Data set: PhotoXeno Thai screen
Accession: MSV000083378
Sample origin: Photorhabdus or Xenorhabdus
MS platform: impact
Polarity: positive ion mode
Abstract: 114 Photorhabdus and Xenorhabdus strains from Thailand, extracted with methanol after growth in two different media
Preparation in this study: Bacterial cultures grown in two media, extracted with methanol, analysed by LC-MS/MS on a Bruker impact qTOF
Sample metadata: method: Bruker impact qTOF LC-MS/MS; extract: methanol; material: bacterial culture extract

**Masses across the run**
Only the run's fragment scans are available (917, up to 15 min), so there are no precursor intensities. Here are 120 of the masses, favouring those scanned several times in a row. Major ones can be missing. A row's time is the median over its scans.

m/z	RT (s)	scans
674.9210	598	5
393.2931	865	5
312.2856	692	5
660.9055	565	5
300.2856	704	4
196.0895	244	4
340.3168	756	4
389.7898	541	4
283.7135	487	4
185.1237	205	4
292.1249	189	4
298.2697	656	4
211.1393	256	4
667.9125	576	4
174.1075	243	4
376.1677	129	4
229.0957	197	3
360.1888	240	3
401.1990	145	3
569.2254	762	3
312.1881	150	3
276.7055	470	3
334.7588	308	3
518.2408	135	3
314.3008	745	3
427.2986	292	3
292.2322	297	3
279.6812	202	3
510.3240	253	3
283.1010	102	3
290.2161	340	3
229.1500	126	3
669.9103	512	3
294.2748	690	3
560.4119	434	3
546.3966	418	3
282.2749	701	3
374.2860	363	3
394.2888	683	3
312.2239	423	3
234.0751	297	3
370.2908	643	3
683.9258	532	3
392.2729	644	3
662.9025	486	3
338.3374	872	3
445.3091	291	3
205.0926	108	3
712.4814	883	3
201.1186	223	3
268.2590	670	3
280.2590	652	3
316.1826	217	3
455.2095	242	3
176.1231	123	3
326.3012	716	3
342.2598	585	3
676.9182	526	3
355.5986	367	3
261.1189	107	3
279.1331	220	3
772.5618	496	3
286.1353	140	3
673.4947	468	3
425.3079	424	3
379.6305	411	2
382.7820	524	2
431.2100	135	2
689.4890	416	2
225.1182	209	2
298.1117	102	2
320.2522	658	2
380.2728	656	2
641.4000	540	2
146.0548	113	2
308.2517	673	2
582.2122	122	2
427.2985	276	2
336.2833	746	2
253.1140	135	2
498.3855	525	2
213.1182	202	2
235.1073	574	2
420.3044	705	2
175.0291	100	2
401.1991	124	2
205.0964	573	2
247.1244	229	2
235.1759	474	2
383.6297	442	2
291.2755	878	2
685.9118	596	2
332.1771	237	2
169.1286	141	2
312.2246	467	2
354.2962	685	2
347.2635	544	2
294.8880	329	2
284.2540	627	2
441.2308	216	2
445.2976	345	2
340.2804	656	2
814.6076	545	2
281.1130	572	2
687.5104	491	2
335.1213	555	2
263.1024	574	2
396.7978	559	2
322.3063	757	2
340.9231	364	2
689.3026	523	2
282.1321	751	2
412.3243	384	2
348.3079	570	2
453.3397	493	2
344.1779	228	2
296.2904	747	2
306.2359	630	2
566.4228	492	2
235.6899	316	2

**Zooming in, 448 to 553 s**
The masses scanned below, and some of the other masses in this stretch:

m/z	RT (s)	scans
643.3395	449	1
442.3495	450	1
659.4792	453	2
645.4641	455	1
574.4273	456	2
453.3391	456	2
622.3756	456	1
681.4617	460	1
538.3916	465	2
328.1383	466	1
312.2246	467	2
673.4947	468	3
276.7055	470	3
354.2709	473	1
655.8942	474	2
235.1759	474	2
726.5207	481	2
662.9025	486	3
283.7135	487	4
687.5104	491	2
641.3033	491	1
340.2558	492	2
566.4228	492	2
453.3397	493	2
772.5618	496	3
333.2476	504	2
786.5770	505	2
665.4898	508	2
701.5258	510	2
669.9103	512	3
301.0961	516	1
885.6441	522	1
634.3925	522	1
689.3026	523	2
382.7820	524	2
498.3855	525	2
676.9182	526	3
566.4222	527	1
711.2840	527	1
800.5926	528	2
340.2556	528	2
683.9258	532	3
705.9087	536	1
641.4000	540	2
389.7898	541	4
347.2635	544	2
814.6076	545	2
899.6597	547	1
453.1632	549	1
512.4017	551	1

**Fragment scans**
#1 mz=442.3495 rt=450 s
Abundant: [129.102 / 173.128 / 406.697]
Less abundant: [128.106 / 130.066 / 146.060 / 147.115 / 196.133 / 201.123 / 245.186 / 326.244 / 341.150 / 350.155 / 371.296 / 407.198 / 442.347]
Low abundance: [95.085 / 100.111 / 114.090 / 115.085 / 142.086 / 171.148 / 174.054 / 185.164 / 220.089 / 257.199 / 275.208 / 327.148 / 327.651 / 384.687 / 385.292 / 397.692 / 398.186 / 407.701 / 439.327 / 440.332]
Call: Tentative composition C25H48NO5+. This scan alone may not settle the call. Some main peaks are unassigned, so the spectrum may be mixed.

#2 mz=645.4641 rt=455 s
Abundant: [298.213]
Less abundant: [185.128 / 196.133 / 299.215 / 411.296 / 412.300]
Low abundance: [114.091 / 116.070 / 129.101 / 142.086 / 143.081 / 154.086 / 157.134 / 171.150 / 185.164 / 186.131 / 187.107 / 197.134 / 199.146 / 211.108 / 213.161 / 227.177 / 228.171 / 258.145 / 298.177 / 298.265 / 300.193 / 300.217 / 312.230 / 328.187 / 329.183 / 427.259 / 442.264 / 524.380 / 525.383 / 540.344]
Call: Ion C35H61N6O5+, likely [M+H]+ of C35H60N6O5; structure open. Confidence 0.97.
Assigned peaks:
142.086 C7H12NO2+
157.134 C8H17N2O+
185.128 C9H17N2O2+
196.133 C11H18NO2+

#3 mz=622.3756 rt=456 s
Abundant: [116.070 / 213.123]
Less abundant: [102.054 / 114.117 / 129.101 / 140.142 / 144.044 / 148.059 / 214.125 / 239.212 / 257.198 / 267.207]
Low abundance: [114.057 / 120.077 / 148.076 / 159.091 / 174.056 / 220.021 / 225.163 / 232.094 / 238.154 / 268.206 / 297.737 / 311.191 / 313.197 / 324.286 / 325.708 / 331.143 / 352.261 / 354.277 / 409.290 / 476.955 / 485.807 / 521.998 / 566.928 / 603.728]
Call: Fragments with one fitting formula: 140.142 C9H18N+, 116.070 C5H10NO2+, 102.054 C4H8NO2+. No confident formula. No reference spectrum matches.

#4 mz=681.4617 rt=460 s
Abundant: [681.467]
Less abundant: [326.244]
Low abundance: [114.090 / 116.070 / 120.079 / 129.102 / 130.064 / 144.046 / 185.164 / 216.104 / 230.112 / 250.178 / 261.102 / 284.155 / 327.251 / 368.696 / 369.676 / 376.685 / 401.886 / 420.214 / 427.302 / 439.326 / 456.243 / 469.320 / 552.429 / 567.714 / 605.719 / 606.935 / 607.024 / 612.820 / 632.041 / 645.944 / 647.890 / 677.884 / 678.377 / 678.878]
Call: Ion C36H62N6NaO5+, likely [M+Na]+ of C36H62N6O5; structure open. Confidence 0.91. Likely class: Carboxylic acids and derivatives. This ion alone may not settle the call.
Assigned peaks:
114.090 C6H12NO+
116.070 C5H10NO2+
185.164 C10H21N2O+
216.104 C5H15N5NaO3+
261.102 C17H13N2O+
284.155 C11H23N3NaO4+
420.214 C24H31NNaO4+
681.467 C36H62N6NaO5+ precursor

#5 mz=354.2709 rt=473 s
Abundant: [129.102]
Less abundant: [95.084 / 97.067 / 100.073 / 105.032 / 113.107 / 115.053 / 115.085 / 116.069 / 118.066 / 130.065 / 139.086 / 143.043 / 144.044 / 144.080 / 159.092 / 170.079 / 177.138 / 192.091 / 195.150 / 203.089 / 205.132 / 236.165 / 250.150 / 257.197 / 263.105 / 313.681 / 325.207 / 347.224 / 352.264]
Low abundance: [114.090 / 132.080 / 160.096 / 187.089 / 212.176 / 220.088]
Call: Ion formula C19H36N3O3+; adduct and structure open. Possibly formed in the source. Confidence 0.92.
Assigned peaks:
95.084 C7H11+
105.032 C7H5O+
113.107 C6H13N2+
114.090 C6H12NO+
115.053 C9H7+
115.085 C5H11N2O+
116.069 C5H10NO2+
130.065 C9H8N+
132.080 C9H10N+
139.086 C7H11N2O+
143.043 C5H7N2O3+
144.044 C9H6NO+
144.080 C10H10N+
159.092 C10H11N2+
170.079 C8H12NO3+
177.138 C11H17N2+
195.150 C11H19N2O+
236.165 C14H22NO2+

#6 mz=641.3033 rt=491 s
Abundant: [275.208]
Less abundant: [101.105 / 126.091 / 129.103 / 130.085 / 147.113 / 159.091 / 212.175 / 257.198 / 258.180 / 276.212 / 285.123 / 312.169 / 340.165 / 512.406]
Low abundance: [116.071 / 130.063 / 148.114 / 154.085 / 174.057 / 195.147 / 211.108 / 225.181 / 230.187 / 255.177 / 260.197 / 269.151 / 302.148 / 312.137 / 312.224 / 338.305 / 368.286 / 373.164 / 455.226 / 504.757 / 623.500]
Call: Ion C35H41N6O6+, likely [M+H]+ of C35H40N6O6; structure open. This scan alone may not settle the call. Confidence 0.78.
Assigned peaks:
101.105 C5H13N2+
116.071 C5H10NO2+
126.091 C7H12NO+
130.063 C9H8N+
130.085 C6H12NO2+
147.113 C6H15N2O2+
154.085 C8H12NO2+
159.091 C10H11N2+
195.147 C11H19N2O+
212.175 C11H22N3O+
225.181 C10H21N6+
255.177 C7H23N6O4+
258.180 C12H24N3O3+
302.148 C16H20N3O3+
312.137 C22H18NO+

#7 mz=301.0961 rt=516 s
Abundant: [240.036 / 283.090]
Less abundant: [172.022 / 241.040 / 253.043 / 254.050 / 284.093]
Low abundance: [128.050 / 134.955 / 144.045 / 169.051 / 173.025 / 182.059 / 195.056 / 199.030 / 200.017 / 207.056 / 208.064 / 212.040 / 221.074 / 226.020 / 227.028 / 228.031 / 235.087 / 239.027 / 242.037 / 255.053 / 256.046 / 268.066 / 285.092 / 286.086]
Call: Ion C16H17N2O2S+, likely [M+H]+ of C16H16N2O2S; structure open. Confidence 0.95.
Assigned peaks:
172.022 C10H6NS+
227.028 C12H7N2OS+
253.043 C14H9N2OS+
283.090 C16H15N2OS+

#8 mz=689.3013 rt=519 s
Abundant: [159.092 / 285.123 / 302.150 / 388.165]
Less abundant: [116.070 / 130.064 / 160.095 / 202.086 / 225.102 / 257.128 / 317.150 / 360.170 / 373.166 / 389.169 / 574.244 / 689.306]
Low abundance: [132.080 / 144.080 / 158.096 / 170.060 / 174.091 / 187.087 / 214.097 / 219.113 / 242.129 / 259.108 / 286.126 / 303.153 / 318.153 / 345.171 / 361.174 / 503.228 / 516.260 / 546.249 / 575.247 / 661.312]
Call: [M+H]+ of xeneprotide A (C39H40N6O6); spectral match. CC1OC(=O)C2CCCN2C(=O)C(Cc2c[nH]c3ccccc23)NC(=O)C(Cc2c[nH]c3ccccc23)NC(=O)C1NC(=O)Cc1ccccc1.
Assigned peaks:
116.070 C5H10NO2+
130.064 C9H8N+ indolylmethyl (quinolinium)
132.080 C9H10N+ from *Cc1c[nH]c2ccccc12
144.080 C10H10N+
158.096 C11H12N+
159.092 C10H11N2+ tryptophan immonium
170.060 C11H8NO+
174.091 C11H12NO+
187.087 C11H11N2O+
202.086 C12H12NO2+
214.097 C12H12N3O+
219.113 C12H15N2O2+
225.102 C14H13N2O+
242.129 C14H16N3O+
574.244 C34H32N5O4+
661.312 C38H41N6O5+
689.306 C39H41N6O6+ precursor

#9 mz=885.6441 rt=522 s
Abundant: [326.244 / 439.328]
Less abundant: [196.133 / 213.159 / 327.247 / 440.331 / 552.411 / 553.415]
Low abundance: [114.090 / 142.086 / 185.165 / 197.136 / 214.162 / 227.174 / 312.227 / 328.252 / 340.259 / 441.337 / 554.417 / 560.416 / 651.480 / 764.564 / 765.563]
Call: Ion C48H85N8O7+, likely [M+H]+ of C48H84N8O7; structure open. Confidence 0.89.
Chance of each structure for C48H84N8O7 [M+H]+:
0.19 CNC(C(=O)NC(C(=O)N(C)C(C(=O)N(C)C(C(=O)NC(C(=O)N(C)C(C(=O)N(C)C(C(=O)NCCc1ccccc1)C(C)C)C(C)C)C(C)C)C(C)C)C(C)C)C(C)C)C(C)C
0.16 CNC(C(=O)NC(C(=O)N(C)C(C(=O)N(C)C(C(=O)N(C)C(C(=O)NC(C(=O)N(C)C(C(=O)NCCc1ccccc1)C(C)C)C(C)C)C(C)C)C(C)C)C(C)C)C(C)C)C(C)C (in silico)
0.65 other
Assigned peaks:
142.086 C7H12NO2+
185.165 C10H21N2O+
196.133 C11H18NO2+
213.159 C11H21N2O2+

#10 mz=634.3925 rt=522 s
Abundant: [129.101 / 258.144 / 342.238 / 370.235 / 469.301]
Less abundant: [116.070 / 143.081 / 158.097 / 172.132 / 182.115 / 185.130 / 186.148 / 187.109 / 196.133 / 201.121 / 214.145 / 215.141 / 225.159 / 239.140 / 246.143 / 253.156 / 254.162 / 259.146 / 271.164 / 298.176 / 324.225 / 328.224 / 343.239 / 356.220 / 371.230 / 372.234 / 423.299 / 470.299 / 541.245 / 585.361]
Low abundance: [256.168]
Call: Fragments with one fitting formula: 116.070 C5H10NO2+. No confident formula. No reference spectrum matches.

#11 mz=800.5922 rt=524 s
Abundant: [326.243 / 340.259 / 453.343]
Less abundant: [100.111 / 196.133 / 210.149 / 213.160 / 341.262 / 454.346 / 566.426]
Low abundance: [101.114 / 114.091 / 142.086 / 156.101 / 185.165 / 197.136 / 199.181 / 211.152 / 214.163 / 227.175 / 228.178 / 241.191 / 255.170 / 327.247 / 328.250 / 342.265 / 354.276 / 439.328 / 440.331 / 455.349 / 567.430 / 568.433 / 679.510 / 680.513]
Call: Ion C44H78N7O6+, likely [M+H]+ of C44H77N7O6; structure open. Confidence 0.76.
Chance of each structure for C44H77N7O6 [M+H]+:
0.15 Rhabdopeptide 5, CNC(CC(C)C)C(=O)N(C)C(C(=O)NC(C(=O)N(C)C(C(=O)N(C)C(C(=O)N(C)C(C(=O)NCCc1ccccc1)C(C)C)C(C)C)C(C)C)C(C)C)C(C)C
0.05 CNC(CC(C)C)C(=O)NC(C(=O)N(C)C(C(=O)N(C)C(C(=O)N(C)C(C(=O)N(C)C(C(=O)NCCc1ccccc1)C(C)C)C(C)C)C(C)C)C(C)C)C(C)C
0.05 CC(C)C(NC(=O)C(C(C)C)N(C)C)C(=O)N(C)C(C(=O)N(C)C(C(=O)N(C)C(C(=O)N(C)C(C(=O)NCCc1ccccc1)C(C)C)C(C)C)C(C)C)C(C)C (in silico)
0.75 other
Assigned peaks:
100.111 C6H14N+
142.086 C7H12NO2+
185.165 C10H21N2O+
196.133 C11H18NO2+
210.149 C12H20NO2+
213.160 C11H21N2O2+
227.175 C12H23N2O2+

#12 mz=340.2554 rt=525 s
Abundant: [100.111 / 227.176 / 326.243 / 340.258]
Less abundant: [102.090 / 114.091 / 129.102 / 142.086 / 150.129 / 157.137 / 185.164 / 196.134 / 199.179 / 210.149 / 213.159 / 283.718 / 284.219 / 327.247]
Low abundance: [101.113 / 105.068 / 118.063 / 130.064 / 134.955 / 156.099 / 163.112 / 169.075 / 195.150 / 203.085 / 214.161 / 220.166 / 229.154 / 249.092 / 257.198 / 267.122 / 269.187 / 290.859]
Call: Fragments with one fitting formula: 150.129 C10H16N+, 100.111 C6H14N+. Candidate ion formulas, none certain: C18H34N3O3+ 0.18. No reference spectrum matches.

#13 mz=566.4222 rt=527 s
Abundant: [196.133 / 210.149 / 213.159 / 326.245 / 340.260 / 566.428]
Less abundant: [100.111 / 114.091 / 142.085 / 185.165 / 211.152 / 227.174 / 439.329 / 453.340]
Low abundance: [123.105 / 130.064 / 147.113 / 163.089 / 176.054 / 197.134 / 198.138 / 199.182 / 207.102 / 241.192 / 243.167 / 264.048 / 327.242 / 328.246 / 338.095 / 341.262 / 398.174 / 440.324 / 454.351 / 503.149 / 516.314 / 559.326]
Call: Tentative composition C30H56N5O5+. Confidence 0.61.
Assigned peaks:
100.111 C6H14N+
114.091 C6H12NO+
130.064 C9H8N+
142.085 C7H12NO2+
147.113 C6H15N2O2+
185.165 C10H21N2O+
196.133 C11H18NO2+
207.102 C12H15O3+
210.149 C12H20NO2+
213.159 C11H21N2O2+
227.174 C12H23N2O2+
243.167 C12H23N2O3+
326.245 C17H32N3O3+
328.246 C18H34NO4+
340.260 C18H34N3O3+
566.428 C30H56N5O5+ precursor

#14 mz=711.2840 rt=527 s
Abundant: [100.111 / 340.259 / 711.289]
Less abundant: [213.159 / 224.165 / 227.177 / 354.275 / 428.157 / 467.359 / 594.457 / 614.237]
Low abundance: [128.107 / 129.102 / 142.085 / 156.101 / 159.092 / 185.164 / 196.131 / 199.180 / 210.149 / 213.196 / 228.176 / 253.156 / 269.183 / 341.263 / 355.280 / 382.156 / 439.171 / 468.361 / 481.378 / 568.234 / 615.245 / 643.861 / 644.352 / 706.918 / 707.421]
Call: Comes out with scan 8, and together they fit one molecule, C39H40N6O6, as [M+H]+ there and [M+Na]+ here. The ion is then C39H40N6NaO6+.

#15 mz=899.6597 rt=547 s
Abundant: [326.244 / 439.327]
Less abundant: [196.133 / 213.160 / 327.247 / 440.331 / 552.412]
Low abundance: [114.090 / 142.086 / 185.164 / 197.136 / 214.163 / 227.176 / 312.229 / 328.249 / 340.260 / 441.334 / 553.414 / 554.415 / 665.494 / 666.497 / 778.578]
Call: Tentatively CNC(C(=O)NC(C(=O)N(C)C(C(=O)N(C)C(C(=O)N(C)C(C(=O)N(C)C(C(=O)N(C)C(C(=O)NCCc1ccccc1)C(C)C)C(C)C)C(C)C)C(C)C)C(C)C)C(C)C)C(C)C or a related isomer (C49H86N8O7, [M+H]+). Confidence 0.64.
Assigned peaks:
142.086 C7H12NO2+
185.164 C10H21N2O+
196.133 C11H18NO2+
213.160 C11H21N2O2+

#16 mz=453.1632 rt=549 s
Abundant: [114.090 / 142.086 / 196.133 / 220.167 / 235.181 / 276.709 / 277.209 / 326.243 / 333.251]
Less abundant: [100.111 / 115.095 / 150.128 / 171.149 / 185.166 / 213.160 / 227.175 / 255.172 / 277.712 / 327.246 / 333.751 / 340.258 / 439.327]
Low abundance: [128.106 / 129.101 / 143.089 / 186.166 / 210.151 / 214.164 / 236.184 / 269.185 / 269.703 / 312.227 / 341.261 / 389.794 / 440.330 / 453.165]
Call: Fragments with one fitting formula: 150.128 C10H16N+, 100.111 C6H14N+. No confident formula. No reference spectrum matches.

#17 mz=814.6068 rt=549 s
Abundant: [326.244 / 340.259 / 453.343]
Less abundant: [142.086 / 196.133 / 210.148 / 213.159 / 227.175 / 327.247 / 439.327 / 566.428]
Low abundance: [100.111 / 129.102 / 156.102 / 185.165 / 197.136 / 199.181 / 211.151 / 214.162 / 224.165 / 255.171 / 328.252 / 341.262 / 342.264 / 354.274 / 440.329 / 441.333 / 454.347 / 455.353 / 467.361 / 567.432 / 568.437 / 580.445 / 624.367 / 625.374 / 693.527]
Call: Tentative composition C45H80N7O6+. Confidence 0.51.
Assigned peaks:
100.111 C6H14N+
142.086 C7H12NO2+
185.165 C10H21N2O+
196.133 C11H18NO2+
199.181 C11H23N2O+
210.148 C12H20NO2+
213.159 C11H21N2O2+
227.175 C12H23N2O2+

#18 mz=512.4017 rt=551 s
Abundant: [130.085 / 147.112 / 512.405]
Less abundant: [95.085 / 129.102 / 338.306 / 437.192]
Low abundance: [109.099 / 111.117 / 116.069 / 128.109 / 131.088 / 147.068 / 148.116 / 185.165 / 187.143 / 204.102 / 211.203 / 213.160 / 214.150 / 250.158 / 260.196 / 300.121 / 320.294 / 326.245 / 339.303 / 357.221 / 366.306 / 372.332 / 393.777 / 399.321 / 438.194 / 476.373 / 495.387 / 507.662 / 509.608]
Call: Ion C28H54N3O5+, likely [M+H]+ of C28H53N3O5; structure open. Confidence 0.79.
Assigned peaks:
95.085 C7H11+
109.099 C8H13+
116.069 C5H10NO2+
130.085 C6H12NO2+
147.112 C6H15N2O2+
185.165 C10H21N2O+
260.196 C12H26N3O3+
320.294 C21H38NO+
326.245 C17H32N3O3+
338.306 C21H40NO2+
339.303 C25H39+
366.306 C21H40N3O2+
512.405 C28H54N3O5+ precursor

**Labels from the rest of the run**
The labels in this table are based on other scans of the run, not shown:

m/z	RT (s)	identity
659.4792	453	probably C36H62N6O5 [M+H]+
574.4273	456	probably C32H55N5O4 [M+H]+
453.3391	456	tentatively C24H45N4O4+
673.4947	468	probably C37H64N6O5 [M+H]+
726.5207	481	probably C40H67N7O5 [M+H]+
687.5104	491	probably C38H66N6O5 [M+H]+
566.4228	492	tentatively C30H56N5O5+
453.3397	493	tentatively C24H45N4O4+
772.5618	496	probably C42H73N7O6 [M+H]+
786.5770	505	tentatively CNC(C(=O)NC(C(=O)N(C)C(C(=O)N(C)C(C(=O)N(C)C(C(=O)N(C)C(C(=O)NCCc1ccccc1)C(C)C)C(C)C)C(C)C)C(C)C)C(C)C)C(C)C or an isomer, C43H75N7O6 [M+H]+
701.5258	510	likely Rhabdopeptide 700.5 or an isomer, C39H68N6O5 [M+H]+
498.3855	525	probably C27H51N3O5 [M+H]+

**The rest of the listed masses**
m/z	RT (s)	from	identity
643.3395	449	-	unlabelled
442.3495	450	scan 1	tentatively C25H48NO5+ (the spectrum may be mixed)
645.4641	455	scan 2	probably C35H60N6O5 [M+H]+
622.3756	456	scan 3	unlabelled
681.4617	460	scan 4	probably C36H62N6O5 [M+Na]+
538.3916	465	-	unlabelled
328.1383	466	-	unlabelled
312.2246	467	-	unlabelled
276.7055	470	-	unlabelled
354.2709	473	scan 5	probably C19H36N3O3+
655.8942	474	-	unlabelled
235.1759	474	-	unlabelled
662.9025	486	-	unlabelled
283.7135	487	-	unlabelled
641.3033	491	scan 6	probably C35H40N6O6 [M+H]+
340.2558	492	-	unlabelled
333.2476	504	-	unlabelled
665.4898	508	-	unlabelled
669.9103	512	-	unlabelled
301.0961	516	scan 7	probably C16H16N2O2S [M+H]+
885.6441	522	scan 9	probably C48H84N8O7 [M+H]+
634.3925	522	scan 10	unlabelled
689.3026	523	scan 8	putatively xeneprotide A, C39H40N6O6 [M+H]+
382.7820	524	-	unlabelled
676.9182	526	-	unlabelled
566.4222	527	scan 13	tentatively C30H56N5O5+
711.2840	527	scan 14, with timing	probably [M+Na]+ of the molecule that gives 689.3026 (putatively xeneprotide A)
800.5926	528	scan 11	probably C44H77N7O6 [M+H]+
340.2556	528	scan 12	unlabelled
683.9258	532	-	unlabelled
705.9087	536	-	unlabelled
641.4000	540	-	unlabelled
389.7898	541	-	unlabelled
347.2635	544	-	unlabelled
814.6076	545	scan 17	tentatively C45H80N7O6+
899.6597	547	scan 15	tentatively CNC(C(=O)NC(C(=O)N(C)C(C(=O)N(C)C(C(=O)N(C)C(C(=O)N(C)C(C(=O)N(C)C(C(=O)NCCc1ccccc1)C(C)C)C(C)C)C(C)C)C(C)C)C(C)C)C(C)C)C(C)C or an isomer, C49H86N8O7 [M+H]+
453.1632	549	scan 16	unlabelled
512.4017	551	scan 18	probably C28H53N3O5 [M+H]+

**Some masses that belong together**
- At 523 s, 2 masses probably come from one molecule, putatively xeneprotide A (C39H40N6O6): 689.3026 [M+H]+ and 711.2840 [M+Na]+.